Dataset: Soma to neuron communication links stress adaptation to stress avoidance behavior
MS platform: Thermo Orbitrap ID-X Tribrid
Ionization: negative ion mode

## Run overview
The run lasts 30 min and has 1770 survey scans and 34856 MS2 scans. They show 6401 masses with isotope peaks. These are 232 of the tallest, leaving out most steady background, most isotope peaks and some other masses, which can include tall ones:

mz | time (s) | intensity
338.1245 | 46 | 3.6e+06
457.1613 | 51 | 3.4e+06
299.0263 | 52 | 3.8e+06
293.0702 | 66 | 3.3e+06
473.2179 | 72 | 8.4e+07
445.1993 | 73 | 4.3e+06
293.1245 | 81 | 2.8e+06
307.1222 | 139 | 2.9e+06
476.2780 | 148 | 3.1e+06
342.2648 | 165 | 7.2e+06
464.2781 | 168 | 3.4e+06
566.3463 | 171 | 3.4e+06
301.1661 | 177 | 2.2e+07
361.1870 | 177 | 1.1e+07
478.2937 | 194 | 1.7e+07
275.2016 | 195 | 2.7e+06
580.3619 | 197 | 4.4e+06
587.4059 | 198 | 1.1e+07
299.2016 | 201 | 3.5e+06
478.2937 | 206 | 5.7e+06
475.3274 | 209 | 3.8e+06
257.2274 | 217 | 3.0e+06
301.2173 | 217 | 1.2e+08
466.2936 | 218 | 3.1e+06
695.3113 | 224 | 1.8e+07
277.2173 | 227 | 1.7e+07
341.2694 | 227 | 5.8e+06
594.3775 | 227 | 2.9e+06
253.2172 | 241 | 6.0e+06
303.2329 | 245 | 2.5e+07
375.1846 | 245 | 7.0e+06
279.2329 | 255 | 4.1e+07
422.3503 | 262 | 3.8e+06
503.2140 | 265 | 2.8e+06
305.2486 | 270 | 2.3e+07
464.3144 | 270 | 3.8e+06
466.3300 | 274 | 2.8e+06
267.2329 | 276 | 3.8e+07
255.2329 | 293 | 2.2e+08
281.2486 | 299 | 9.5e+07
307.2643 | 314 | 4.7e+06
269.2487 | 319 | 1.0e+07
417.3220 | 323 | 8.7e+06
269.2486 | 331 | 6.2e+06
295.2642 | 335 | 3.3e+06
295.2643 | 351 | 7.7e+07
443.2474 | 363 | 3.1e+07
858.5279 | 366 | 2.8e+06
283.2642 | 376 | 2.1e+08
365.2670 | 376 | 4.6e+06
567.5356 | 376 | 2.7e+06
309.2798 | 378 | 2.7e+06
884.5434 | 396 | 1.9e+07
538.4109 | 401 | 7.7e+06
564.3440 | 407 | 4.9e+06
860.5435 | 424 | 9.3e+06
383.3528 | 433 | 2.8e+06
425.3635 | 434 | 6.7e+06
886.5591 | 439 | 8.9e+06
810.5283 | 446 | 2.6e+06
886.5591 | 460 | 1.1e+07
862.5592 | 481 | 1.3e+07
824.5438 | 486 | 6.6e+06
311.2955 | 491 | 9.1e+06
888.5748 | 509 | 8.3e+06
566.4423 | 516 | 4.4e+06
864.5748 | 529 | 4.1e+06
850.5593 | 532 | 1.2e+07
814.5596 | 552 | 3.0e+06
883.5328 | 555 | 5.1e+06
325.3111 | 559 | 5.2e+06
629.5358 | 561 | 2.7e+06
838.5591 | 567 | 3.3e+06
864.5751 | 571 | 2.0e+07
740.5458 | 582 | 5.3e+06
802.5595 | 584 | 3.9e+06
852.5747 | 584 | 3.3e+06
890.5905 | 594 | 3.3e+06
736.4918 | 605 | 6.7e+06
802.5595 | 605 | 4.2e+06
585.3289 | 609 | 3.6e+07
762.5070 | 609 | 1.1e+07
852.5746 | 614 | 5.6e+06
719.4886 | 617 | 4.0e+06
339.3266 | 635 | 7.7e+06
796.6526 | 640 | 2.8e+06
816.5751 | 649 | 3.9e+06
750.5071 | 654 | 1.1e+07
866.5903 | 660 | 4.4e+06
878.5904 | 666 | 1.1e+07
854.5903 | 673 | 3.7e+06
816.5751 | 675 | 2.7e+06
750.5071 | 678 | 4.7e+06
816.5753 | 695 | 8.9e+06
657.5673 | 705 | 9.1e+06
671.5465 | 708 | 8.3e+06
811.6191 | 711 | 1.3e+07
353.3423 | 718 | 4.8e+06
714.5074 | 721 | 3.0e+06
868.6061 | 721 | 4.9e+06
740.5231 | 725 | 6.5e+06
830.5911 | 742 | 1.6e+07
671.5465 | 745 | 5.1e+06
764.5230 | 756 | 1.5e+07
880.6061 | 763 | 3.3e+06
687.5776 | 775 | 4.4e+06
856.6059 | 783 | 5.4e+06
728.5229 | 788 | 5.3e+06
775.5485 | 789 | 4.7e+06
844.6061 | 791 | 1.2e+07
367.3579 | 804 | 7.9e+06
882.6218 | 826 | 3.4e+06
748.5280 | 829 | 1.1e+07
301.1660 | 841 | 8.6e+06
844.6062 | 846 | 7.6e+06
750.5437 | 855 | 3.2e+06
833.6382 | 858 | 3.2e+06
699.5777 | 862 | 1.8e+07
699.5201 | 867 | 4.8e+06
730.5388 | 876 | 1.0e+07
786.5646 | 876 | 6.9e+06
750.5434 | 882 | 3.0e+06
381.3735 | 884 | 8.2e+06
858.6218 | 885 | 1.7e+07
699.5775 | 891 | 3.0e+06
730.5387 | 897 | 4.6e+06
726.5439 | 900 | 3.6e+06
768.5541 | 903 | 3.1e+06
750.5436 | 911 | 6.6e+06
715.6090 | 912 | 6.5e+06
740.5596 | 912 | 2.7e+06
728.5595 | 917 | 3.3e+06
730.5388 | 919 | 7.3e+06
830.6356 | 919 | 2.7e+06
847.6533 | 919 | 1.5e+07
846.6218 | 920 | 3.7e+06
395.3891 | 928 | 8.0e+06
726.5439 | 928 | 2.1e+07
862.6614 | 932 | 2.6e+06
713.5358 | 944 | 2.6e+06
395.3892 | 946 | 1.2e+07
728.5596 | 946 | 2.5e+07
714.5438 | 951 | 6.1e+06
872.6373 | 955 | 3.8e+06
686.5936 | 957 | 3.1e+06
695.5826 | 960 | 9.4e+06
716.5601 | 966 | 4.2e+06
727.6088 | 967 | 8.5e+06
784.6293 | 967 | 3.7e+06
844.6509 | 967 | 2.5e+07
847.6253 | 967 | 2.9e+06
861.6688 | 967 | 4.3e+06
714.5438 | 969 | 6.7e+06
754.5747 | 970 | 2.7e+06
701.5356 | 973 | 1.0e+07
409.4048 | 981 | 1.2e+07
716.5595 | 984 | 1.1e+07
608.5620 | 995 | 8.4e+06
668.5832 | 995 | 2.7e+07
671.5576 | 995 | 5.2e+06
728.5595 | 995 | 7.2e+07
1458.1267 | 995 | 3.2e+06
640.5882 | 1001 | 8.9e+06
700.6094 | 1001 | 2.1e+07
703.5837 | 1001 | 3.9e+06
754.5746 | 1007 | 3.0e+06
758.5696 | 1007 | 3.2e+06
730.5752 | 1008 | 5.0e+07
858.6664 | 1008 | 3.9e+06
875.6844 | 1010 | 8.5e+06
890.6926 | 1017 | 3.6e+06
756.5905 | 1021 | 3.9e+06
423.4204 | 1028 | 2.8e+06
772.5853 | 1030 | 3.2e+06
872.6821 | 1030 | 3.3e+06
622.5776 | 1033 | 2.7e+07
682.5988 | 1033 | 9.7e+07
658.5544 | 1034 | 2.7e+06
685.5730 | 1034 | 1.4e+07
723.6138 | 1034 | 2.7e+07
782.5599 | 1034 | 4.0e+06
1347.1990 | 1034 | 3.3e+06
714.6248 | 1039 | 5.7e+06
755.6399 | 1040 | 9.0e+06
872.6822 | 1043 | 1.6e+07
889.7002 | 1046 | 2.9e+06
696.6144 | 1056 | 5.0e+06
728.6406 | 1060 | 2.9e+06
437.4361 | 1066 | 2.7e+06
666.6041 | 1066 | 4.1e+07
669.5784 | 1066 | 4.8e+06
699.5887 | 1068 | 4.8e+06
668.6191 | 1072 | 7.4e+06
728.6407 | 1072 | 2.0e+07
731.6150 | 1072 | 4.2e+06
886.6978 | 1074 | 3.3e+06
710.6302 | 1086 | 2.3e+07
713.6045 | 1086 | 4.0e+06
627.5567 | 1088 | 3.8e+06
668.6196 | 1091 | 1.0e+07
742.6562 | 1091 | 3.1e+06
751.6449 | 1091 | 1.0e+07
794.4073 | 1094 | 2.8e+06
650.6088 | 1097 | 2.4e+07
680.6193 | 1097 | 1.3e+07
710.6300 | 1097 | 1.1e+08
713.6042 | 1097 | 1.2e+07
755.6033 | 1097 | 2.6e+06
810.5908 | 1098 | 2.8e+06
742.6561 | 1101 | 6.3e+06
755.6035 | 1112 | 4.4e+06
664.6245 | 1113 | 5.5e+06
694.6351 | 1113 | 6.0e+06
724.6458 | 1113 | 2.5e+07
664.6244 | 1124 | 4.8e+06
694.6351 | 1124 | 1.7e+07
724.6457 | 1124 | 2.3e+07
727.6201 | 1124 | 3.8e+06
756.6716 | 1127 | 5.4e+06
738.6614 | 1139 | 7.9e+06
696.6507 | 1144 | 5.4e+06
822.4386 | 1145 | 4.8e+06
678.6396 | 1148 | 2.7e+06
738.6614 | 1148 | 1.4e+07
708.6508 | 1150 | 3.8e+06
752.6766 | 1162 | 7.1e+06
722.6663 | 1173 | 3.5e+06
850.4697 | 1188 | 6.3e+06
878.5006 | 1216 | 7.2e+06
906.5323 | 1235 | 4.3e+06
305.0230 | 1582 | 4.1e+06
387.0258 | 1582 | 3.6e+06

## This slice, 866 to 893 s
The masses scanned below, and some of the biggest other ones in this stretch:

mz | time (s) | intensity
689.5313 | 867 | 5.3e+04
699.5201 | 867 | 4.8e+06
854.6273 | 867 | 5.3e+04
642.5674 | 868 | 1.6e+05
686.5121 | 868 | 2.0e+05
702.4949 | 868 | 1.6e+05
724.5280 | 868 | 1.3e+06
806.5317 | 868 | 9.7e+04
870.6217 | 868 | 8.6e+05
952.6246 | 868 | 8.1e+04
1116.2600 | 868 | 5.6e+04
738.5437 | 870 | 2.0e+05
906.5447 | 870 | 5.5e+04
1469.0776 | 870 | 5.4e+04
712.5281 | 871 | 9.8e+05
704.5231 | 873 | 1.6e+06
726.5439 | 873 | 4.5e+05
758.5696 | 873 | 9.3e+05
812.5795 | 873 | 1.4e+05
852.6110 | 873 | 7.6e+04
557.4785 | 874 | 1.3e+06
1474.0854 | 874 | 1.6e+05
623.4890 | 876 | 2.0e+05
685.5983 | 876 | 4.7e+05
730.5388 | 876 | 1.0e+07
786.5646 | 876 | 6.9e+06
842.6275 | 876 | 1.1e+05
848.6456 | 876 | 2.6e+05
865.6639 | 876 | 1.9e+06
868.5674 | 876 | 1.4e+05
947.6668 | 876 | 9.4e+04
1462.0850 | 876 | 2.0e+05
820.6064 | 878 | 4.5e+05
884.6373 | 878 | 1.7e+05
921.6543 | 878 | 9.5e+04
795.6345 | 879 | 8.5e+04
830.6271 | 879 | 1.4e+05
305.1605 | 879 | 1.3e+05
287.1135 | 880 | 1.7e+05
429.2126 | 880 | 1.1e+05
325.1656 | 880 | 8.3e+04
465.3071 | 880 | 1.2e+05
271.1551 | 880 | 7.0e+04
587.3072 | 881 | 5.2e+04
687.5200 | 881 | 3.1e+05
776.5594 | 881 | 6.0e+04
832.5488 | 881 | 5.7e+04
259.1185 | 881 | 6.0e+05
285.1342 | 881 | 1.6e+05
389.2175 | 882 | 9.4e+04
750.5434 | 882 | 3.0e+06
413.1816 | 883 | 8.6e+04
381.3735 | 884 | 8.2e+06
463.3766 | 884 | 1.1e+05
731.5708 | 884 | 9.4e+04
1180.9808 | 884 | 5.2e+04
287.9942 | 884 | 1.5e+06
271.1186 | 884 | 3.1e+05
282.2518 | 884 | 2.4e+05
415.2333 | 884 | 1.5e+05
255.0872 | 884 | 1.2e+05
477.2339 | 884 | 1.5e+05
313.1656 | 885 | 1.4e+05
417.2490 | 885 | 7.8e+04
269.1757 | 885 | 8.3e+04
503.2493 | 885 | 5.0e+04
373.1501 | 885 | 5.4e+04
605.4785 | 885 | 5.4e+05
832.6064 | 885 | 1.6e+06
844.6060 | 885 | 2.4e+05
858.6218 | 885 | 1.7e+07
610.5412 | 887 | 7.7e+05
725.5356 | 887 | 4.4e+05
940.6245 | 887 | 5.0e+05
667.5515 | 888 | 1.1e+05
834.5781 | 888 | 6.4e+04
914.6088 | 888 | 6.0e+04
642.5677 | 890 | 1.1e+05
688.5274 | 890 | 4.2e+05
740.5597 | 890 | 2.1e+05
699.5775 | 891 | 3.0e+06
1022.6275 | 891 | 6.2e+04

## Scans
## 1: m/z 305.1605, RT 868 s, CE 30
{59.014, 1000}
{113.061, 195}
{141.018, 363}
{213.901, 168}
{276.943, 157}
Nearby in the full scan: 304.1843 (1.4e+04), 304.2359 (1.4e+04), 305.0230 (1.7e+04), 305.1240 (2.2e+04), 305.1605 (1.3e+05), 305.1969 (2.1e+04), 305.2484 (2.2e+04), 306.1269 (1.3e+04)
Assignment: Best ion formula, uncertain: C14H25O7-. Estimated probability 0.64.
Annotated peaks: 113.061: C6H9O2- | 59.014: C2H3O2-

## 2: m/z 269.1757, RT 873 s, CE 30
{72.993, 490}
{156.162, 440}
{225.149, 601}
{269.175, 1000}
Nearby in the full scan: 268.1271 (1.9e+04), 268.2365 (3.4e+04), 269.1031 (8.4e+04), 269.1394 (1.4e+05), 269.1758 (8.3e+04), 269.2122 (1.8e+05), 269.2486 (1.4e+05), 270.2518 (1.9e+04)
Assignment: C15H25O4-; most likely C15H26O4 as [M-H]-. No structure assigned. Estimated probability 0.73. The spectrum may be mixed.
Annotated peaks: 269.175: C15H25O4- precursor | 225.149: C13H21O3- | 72.993: C2HO3-

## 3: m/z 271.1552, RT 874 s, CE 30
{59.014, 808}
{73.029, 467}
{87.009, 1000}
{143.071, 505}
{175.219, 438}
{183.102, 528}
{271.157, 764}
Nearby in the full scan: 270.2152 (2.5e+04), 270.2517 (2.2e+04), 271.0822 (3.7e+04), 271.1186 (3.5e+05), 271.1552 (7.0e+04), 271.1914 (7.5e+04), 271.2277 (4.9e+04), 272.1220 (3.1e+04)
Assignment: Best ion formula, uncertain: C14H23O5-. Estimated probability 0.62. The spectrum may be mixed.
Annotated peaks: 271.157: C14H23O5- precursor | 183.102: C10H15O3- | 143.071: C7H11O3- | 87.009: C3H3O3- | 73.029: C3H5O2- | 59.014: C2H3O2-

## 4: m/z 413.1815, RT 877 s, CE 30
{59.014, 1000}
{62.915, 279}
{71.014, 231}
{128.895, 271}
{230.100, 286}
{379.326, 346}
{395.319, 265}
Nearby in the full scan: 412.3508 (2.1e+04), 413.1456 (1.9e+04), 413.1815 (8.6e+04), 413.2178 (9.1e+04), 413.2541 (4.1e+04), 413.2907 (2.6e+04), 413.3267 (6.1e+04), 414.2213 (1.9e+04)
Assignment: Best ion formula, uncertain: C20H29O9-. This scan alone may not settle the call. The spectrum may be mixed.

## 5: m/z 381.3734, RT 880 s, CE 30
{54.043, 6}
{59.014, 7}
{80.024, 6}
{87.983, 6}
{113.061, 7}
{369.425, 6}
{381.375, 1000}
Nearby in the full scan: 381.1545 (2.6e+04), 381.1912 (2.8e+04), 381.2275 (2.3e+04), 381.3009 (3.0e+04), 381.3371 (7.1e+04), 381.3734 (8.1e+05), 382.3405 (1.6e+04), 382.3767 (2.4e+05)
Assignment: Best ion formula, uncertain: C25H49O2-.

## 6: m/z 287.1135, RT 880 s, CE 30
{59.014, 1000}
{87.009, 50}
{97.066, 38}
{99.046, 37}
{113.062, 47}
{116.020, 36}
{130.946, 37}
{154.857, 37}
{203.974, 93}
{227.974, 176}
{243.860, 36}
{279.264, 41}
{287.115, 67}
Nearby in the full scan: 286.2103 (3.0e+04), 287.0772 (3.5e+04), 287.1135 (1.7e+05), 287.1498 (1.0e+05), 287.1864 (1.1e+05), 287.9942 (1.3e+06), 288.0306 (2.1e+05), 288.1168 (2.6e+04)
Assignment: Best ion formula, uncertain: C13H19O7-. Estimated probability 0.56. The spectrum may be mixed.
Annotated peaks: 287.115: C13H19O7- precursor | 113.062: C6H9O2- | 87.009: C3H3O3- | 59.014: C2H3O2-

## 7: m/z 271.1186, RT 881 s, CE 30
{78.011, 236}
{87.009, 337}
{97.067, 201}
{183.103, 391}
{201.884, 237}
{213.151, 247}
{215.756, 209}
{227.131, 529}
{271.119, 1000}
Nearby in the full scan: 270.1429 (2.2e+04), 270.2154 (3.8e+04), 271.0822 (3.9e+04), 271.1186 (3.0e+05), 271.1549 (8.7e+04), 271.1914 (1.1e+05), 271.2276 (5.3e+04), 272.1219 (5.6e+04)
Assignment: Best ion formula, uncertain: C13H19O6-. This scan alone may not settle the call.

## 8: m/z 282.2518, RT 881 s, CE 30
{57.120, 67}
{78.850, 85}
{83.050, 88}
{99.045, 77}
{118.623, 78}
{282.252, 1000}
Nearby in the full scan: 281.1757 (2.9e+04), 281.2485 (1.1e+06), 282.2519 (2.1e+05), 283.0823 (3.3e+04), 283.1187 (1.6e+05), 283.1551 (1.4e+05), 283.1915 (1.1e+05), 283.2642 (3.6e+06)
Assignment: Best ion formula, uncertain: C18H33O2-. The selected precursor is its M+1 isotope peak.

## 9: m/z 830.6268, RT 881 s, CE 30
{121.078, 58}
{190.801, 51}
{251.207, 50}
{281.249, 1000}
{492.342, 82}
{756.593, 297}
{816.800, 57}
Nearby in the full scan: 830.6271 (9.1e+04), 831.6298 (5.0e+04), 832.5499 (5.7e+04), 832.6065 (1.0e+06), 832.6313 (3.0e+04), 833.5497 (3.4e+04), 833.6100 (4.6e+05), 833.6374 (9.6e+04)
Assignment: C46H89NO9P-; most likely C44H86NO7P as [M+CH3COO]-. No structure assigned. Estimated probability 0.94.
Annotated peaks: 756.593: C43H83NO7P- | 281.249: C18H33O2-

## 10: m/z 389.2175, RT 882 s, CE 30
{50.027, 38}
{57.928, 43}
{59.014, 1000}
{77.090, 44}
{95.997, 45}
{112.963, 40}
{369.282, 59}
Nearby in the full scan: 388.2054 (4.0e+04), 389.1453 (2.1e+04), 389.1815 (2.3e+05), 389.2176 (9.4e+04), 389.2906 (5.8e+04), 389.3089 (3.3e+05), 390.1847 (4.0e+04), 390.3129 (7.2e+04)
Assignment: Best ion formula, uncertain: C19H33O8-. Estimated probability 0.74. The spectrum may be mixed.
Annotated peaks: 59.014: C2H3O2-

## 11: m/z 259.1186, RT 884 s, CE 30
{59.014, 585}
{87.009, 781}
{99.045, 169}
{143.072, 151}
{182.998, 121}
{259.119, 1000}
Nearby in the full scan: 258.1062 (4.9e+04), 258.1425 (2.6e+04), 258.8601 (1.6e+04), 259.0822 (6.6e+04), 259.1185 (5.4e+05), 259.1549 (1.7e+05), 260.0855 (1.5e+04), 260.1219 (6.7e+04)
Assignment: Ion formula C12H19O6-; adduct and structure open. Estimated probability 1.00.
Annotated peaks: 259.119: C12H19O6- precursor | 143.072: C7H11O3- | 99.045: C5H7O2- | 87.009: C3H3O3- | 59.014: C2H3O2-

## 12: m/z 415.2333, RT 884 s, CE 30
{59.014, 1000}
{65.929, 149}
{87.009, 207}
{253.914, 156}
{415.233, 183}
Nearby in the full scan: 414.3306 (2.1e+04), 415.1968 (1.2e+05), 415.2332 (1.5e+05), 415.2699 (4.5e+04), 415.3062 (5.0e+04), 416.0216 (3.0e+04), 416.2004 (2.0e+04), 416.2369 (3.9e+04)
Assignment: Ion formula C21H35O8-; adduct and structure open. Estimated probability 0.91.
Annotated peaks: 415.233: C21H35O8- precursor | 87.009: C3H3O3- | 59.014: C2H3O2-

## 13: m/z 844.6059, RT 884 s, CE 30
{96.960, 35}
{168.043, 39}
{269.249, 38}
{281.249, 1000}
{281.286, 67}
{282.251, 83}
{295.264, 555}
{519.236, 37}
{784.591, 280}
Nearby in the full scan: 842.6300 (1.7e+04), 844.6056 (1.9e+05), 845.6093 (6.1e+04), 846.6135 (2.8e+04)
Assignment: Best ion formula, uncertain: C46H87NO10P-.
Annotated peaks: 295.264: C19H35O2- | 281.286: C19H37O- | 281.249: C18H33O2-

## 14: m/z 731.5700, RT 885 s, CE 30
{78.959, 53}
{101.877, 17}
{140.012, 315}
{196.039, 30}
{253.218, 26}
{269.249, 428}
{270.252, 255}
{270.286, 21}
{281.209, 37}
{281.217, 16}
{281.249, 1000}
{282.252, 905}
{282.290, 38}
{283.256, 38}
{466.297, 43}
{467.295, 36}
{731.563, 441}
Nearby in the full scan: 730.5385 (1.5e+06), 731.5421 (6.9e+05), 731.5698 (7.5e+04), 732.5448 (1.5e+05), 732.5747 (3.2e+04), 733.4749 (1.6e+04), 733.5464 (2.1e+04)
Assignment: Tentatively the lipid PE-Cer 38:1;O3 (C40H81N2O7P, [M-H]-). Estimated probability 0.72. The spectrum may be mixed.
Annotated peaks: 731.563: C40H80N2O7P- precursor | 281.249: C18H33O2- | 269.249: C17H33O2- | 140.012: C2H7NO4P- | 78.959: O3P-

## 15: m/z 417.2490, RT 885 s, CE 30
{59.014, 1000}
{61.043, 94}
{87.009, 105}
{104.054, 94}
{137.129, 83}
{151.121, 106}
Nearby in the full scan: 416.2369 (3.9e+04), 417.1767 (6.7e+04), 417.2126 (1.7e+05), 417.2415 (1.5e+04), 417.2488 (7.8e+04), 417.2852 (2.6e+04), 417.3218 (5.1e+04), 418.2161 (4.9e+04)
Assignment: Best ion formula, uncertain: C21H37O8-. Estimated probability 0.66. The spectrum may be mixed.
Annotated peaks: 87.009: C3H3O3- | 59.014: C2H3O2-

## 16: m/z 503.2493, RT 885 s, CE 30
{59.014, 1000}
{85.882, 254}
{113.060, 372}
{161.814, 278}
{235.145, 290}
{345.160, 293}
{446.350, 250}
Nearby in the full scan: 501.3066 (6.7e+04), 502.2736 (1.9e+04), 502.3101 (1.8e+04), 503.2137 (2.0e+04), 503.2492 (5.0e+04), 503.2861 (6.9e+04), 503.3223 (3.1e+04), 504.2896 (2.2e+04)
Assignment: Best ion formula, uncertain: C24H39O11-. This ion alone may not settle the call. Estimated probability 0.86. The spectrum may be mixed.
Annotated peaks: 113.060: C6H9O2- | 59.014: C2H3O2-

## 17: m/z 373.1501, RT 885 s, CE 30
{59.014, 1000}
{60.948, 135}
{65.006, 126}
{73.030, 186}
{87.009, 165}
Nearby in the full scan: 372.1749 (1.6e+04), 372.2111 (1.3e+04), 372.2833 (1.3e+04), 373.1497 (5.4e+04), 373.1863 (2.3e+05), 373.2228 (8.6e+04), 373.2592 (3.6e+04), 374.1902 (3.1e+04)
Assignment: Ion formula C17H25O9-; adduct and structure open. Estimated probability 0.91.
Annotated peaks: 87.009: C3H3O3- | 73.030: C3H5O2- | 59.014: C2H3O2-

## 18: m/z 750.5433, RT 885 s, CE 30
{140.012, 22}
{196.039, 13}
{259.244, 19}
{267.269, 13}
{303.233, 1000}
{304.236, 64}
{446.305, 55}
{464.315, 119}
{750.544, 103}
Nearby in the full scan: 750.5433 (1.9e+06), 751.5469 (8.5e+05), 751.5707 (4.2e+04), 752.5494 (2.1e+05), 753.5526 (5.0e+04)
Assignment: C43H77NO7P-; most likely C43H78NO7P as [M-H]-. No structure assigned. Estimated probability 0.99.
Annotated peaks: 750.544: C43H77NO7P- precursor | 464.315: C23H47NO6P- | 446.305: C23H45NO5P- | 303.233: C20H31O2-

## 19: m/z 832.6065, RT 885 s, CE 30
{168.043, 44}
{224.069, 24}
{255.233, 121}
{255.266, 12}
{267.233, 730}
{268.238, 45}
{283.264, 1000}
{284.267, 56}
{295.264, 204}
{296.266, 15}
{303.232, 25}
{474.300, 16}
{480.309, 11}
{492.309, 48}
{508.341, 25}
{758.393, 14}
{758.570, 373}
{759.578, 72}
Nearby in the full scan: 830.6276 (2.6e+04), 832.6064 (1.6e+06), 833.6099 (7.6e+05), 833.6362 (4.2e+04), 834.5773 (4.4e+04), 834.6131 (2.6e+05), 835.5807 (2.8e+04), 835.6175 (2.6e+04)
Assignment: [M+CH3COO]- of PC 17:1_18:0, C43H84NO8P (rule-based lipid annotation).
Annotated peaks: 758.570: C42H81NO8P- | 492.309: C24H47NO7P- | 295.264: C19H35O2- | 283.264: C18H35O2- | 267.233: C17H31O2- | 255.233: C16H31O2- | 168.043: C4H11NO4P-

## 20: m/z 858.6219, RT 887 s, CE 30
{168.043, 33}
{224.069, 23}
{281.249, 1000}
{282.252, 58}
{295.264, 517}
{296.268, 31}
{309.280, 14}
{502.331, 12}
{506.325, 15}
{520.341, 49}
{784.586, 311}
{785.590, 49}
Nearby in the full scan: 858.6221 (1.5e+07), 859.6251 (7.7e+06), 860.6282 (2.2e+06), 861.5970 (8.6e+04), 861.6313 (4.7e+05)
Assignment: [M+CH3COO]- of PC 18:1_19:1, C45H86NO8P (rule-based lipid annotation).
Annotated peaks: 784.586: C44H83NO8P- | 520.341: C26H51NO7P- | 295.264: C19H35O2- | 281.249: C18H33O2-

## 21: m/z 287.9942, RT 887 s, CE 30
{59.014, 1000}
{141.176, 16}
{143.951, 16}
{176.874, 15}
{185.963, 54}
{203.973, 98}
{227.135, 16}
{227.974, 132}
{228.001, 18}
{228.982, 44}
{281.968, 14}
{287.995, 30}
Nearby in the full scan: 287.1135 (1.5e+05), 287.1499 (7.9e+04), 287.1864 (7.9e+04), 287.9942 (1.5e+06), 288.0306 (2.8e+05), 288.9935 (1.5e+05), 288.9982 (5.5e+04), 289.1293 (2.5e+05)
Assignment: Candidate ion formulas, none certain: C8H8N3O5P2-, score 0.54. The first would be C8H9N3O5P2 as [M-H]-. Assuming C8H8N3O5P2-: assigned product ions: 227.974 C6H4N3O3P2-, 203.973 C4H4N3O3P2-, 59.014 C2H3O2-. Precursor loses C2H4O2 to 227.974.

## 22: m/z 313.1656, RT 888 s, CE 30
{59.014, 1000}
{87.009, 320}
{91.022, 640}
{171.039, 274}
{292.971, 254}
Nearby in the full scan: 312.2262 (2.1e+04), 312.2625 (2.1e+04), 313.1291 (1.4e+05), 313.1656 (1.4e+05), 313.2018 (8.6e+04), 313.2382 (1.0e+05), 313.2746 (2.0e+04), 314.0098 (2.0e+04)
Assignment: Best ion formula, uncertain: C16H25O6-. This scan alone may not settle the call. Estimated probability 0.88. The spectrum may be mixed.
Annotated peaks: 87.009: C3H3O3- | 59.014: C2H3O2-

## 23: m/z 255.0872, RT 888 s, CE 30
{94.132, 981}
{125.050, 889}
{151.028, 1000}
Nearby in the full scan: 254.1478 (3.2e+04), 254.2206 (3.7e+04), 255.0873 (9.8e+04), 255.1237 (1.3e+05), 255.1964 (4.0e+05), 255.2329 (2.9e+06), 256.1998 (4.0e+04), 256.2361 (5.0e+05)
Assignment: Ion formula C12H15O6-; adduct and structure open. This scan alone may not settle the call. The spectrum may be mixed.

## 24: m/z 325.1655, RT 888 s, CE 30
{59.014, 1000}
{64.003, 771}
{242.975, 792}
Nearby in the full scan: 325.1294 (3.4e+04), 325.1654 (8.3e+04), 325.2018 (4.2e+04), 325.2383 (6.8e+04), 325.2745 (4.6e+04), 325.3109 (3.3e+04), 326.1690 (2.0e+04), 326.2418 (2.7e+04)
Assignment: Best ion formula, uncertain: C17H25O6-. The spectrum may be mixed.

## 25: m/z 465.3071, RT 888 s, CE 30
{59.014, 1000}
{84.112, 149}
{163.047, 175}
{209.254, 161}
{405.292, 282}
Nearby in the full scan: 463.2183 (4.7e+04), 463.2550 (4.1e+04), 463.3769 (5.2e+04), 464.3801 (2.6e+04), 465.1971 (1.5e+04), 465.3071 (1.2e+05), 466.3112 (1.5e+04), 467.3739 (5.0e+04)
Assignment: Candidate ion formulas, none certain: C23H45O9-, score 0.15.

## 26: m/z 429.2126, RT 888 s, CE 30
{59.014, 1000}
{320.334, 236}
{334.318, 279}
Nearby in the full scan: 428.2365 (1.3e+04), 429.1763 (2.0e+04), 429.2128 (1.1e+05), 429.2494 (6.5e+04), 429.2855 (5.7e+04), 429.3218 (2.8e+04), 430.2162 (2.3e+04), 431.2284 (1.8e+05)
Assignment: Best ion formula, uncertain: C21H33O9-. Estimated probability 0.76. The spectrum may be mixed.
Annotated peaks: 59.014: C2H3O2-

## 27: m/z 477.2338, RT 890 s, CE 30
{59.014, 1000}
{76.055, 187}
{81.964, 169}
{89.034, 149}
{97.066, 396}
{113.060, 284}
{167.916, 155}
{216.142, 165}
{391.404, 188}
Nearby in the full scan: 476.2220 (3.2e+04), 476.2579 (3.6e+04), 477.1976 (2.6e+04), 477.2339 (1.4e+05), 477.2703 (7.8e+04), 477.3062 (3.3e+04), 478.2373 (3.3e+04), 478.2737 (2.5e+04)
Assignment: Best ion formula, uncertain: C22H37O11-. This scan alone may not settle the call. Estimated probability 0.89.
Annotated peaks: 113.060: C6H9O2- | 97.066: C6H9O- | 59.014: C2H3O2-

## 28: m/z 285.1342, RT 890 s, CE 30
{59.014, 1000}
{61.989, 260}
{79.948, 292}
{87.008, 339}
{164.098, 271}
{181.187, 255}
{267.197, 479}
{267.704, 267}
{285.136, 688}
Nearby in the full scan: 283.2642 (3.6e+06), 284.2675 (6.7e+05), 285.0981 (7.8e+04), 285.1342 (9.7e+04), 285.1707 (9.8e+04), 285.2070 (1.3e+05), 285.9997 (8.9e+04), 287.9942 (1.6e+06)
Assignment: Ion formula C14H21O6-; adduct and structure open. This scan alone may not settle the call. The spectrum may be mixed.

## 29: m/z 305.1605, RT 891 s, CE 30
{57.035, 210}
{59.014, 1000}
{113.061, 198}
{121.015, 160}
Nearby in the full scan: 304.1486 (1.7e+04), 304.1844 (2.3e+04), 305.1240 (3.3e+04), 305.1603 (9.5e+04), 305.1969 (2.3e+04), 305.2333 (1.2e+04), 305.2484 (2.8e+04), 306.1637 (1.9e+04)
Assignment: Best ion formula, uncertain: C14H25O7-. Estimated probability 0.57. The spectrum may be mixed.
Annotated peaks: 121.015: C3H5O5- | 113.061: C6H9O2- | 59.014: C2H3O2- | 57.035: C3H5O-

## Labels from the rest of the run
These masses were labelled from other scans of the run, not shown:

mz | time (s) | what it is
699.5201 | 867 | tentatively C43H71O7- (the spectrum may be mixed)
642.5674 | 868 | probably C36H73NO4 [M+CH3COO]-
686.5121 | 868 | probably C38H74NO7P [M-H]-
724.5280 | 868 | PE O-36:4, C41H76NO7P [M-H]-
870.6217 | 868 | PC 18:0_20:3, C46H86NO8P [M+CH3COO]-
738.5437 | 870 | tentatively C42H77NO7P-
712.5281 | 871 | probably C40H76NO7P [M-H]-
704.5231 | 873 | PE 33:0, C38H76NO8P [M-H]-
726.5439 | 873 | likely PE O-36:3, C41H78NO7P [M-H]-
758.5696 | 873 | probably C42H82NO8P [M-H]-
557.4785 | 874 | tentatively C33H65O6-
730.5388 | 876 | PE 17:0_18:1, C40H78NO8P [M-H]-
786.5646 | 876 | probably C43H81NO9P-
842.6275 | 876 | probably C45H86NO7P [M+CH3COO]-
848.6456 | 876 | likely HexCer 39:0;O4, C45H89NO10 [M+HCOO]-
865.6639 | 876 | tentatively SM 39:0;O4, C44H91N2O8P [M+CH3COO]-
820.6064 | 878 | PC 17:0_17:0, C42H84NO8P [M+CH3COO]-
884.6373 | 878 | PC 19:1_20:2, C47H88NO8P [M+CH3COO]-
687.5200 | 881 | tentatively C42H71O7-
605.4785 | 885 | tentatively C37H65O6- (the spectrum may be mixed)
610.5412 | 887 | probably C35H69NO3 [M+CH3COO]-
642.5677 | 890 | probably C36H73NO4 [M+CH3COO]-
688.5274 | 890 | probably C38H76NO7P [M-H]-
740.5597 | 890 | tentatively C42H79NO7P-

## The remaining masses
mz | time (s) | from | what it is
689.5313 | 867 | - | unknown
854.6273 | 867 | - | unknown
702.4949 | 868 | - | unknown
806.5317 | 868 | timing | probably [M-H+CH3COONa]- of the molecule that gives 724.5280 (PE O-36:4)
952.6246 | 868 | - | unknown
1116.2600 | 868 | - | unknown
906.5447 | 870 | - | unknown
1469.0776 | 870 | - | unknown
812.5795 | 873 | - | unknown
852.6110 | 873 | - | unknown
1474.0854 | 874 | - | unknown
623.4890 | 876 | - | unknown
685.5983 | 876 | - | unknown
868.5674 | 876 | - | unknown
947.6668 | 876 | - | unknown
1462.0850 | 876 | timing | probably [2M-H]- of the molecule that gives 730.5388 (PE 17:0_18:1)
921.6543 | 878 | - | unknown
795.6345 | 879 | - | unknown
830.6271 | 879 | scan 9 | probably C44H86NO7P [M+CH3COO]-
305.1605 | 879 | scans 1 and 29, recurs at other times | tentatively C14H25O7- (perhaps background, or a peak's tail)
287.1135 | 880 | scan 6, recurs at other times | tentatively C13H19O7- (the spectrum may be mixed) (perhaps background, or a peak's tail)
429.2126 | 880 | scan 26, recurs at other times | tentatively C21H33O9- (the spectrum may be mixed) (perhaps background, or a peak's tail)
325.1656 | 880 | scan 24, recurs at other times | tentatively C17H25O6- (the spectrum may be mixed) (perhaps background, or a peak's tail)
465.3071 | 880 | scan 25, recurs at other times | unknown (perhaps background, or a peak's tail)
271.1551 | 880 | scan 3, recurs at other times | tentatively C14H23O5- (the spectrum may be mixed) (perhaps background, or a peak's tail)
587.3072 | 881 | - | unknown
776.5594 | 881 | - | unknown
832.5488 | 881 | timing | probably [M-H+CH3COONa]- of the molecule that gives 750.5434 (C43H78NO7P)
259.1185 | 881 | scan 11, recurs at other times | C12H19O6- (perhaps background, or a peak's tail)
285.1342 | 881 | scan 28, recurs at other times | probably C14H21O6- (the spectrum may be mixed) (perhaps background, or a peak's tail)
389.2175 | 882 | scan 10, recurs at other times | tentatively C19H33O8- (the spectrum may be mixed) (perhaps background, or a peak's tail)
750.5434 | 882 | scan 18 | probably C43H78NO7P [M-H]-
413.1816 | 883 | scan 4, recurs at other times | tentatively C20H29O9- (the spectrum may be mixed) (perhaps background, or a peak's tail)
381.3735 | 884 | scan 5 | tentatively C25H49O2-
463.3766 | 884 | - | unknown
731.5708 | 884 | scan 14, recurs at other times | tentatively PE-Cer 38:1;O3, C40H81N2O7P [M-H]- (the spectrum may be mixed) (perhaps background, or a peak's tail)
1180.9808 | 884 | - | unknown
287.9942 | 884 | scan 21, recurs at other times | unknown (perhaps background, or a peak's tail)
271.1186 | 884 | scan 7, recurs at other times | tentatively C13H19O6- (perhaps background, or a peak's tail)
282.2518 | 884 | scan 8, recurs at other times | perhaps an isotope peak of C18H33O2- (perhaps background, or a peak's tail)
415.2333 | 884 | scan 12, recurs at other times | C21H35O8- (perhaps background, or a peak's tail)
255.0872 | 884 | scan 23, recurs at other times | probably C12H15O6- (the spectrum may be mixed) (perhaps background, or a peak's tail)
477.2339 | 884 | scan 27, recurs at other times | tentatively C22H37O11- (perhaps background, or a peak's tail)
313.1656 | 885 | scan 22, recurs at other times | tentatively C16H25O6- (the spectrum may be mixed) (perhaps background, or a peak's tail)
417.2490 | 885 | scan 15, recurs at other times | tentatively C21H37O8- (the spectrum may be mixed) (perhaps background, or a peak's tail)
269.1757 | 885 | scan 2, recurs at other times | probably C15H26O4 [M-H]- (the spectrum may be mixed) (perhaps background, or a peak's tail)
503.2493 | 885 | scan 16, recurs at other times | tentatively C24H39O11- (the spectrum may be mixed) (perhaps background, or a peak's tail)
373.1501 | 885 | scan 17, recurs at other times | C17H25O9- (perhaps background, or a peak's tail)
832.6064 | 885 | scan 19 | PC 17:1_18:0, C43H84NO8P [M+CH3COO]-
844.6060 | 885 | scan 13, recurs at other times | tentatively C46H87NO10P- (perhaps background, or a peak's tail)
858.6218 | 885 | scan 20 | PC 18:1_19:1, C45H86NO8P [M+CH3COO]-
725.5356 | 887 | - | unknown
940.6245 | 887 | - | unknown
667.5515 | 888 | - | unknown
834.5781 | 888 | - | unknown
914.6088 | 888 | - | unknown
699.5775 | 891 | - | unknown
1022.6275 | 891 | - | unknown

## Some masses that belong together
- At 868 s, 2 masses probably come from one molecule, PE O-36:4 (C41H76NO7P): 724.5280 [M-H]- and 806.5317 [M-H+CH3COONa]-.
- At 876 s, 2 masses probably come from one molecule, PE 17:0_18:1 (C40H78NO8P): 730.5388 [M-H]- and 1462.0850 [2M-H]-.
- At 882 s, 2 masses probably come from one molecule, C43H78NO7P: 750.5434 [M-H]- and 832.5488 [M-H+CH3COONa]-.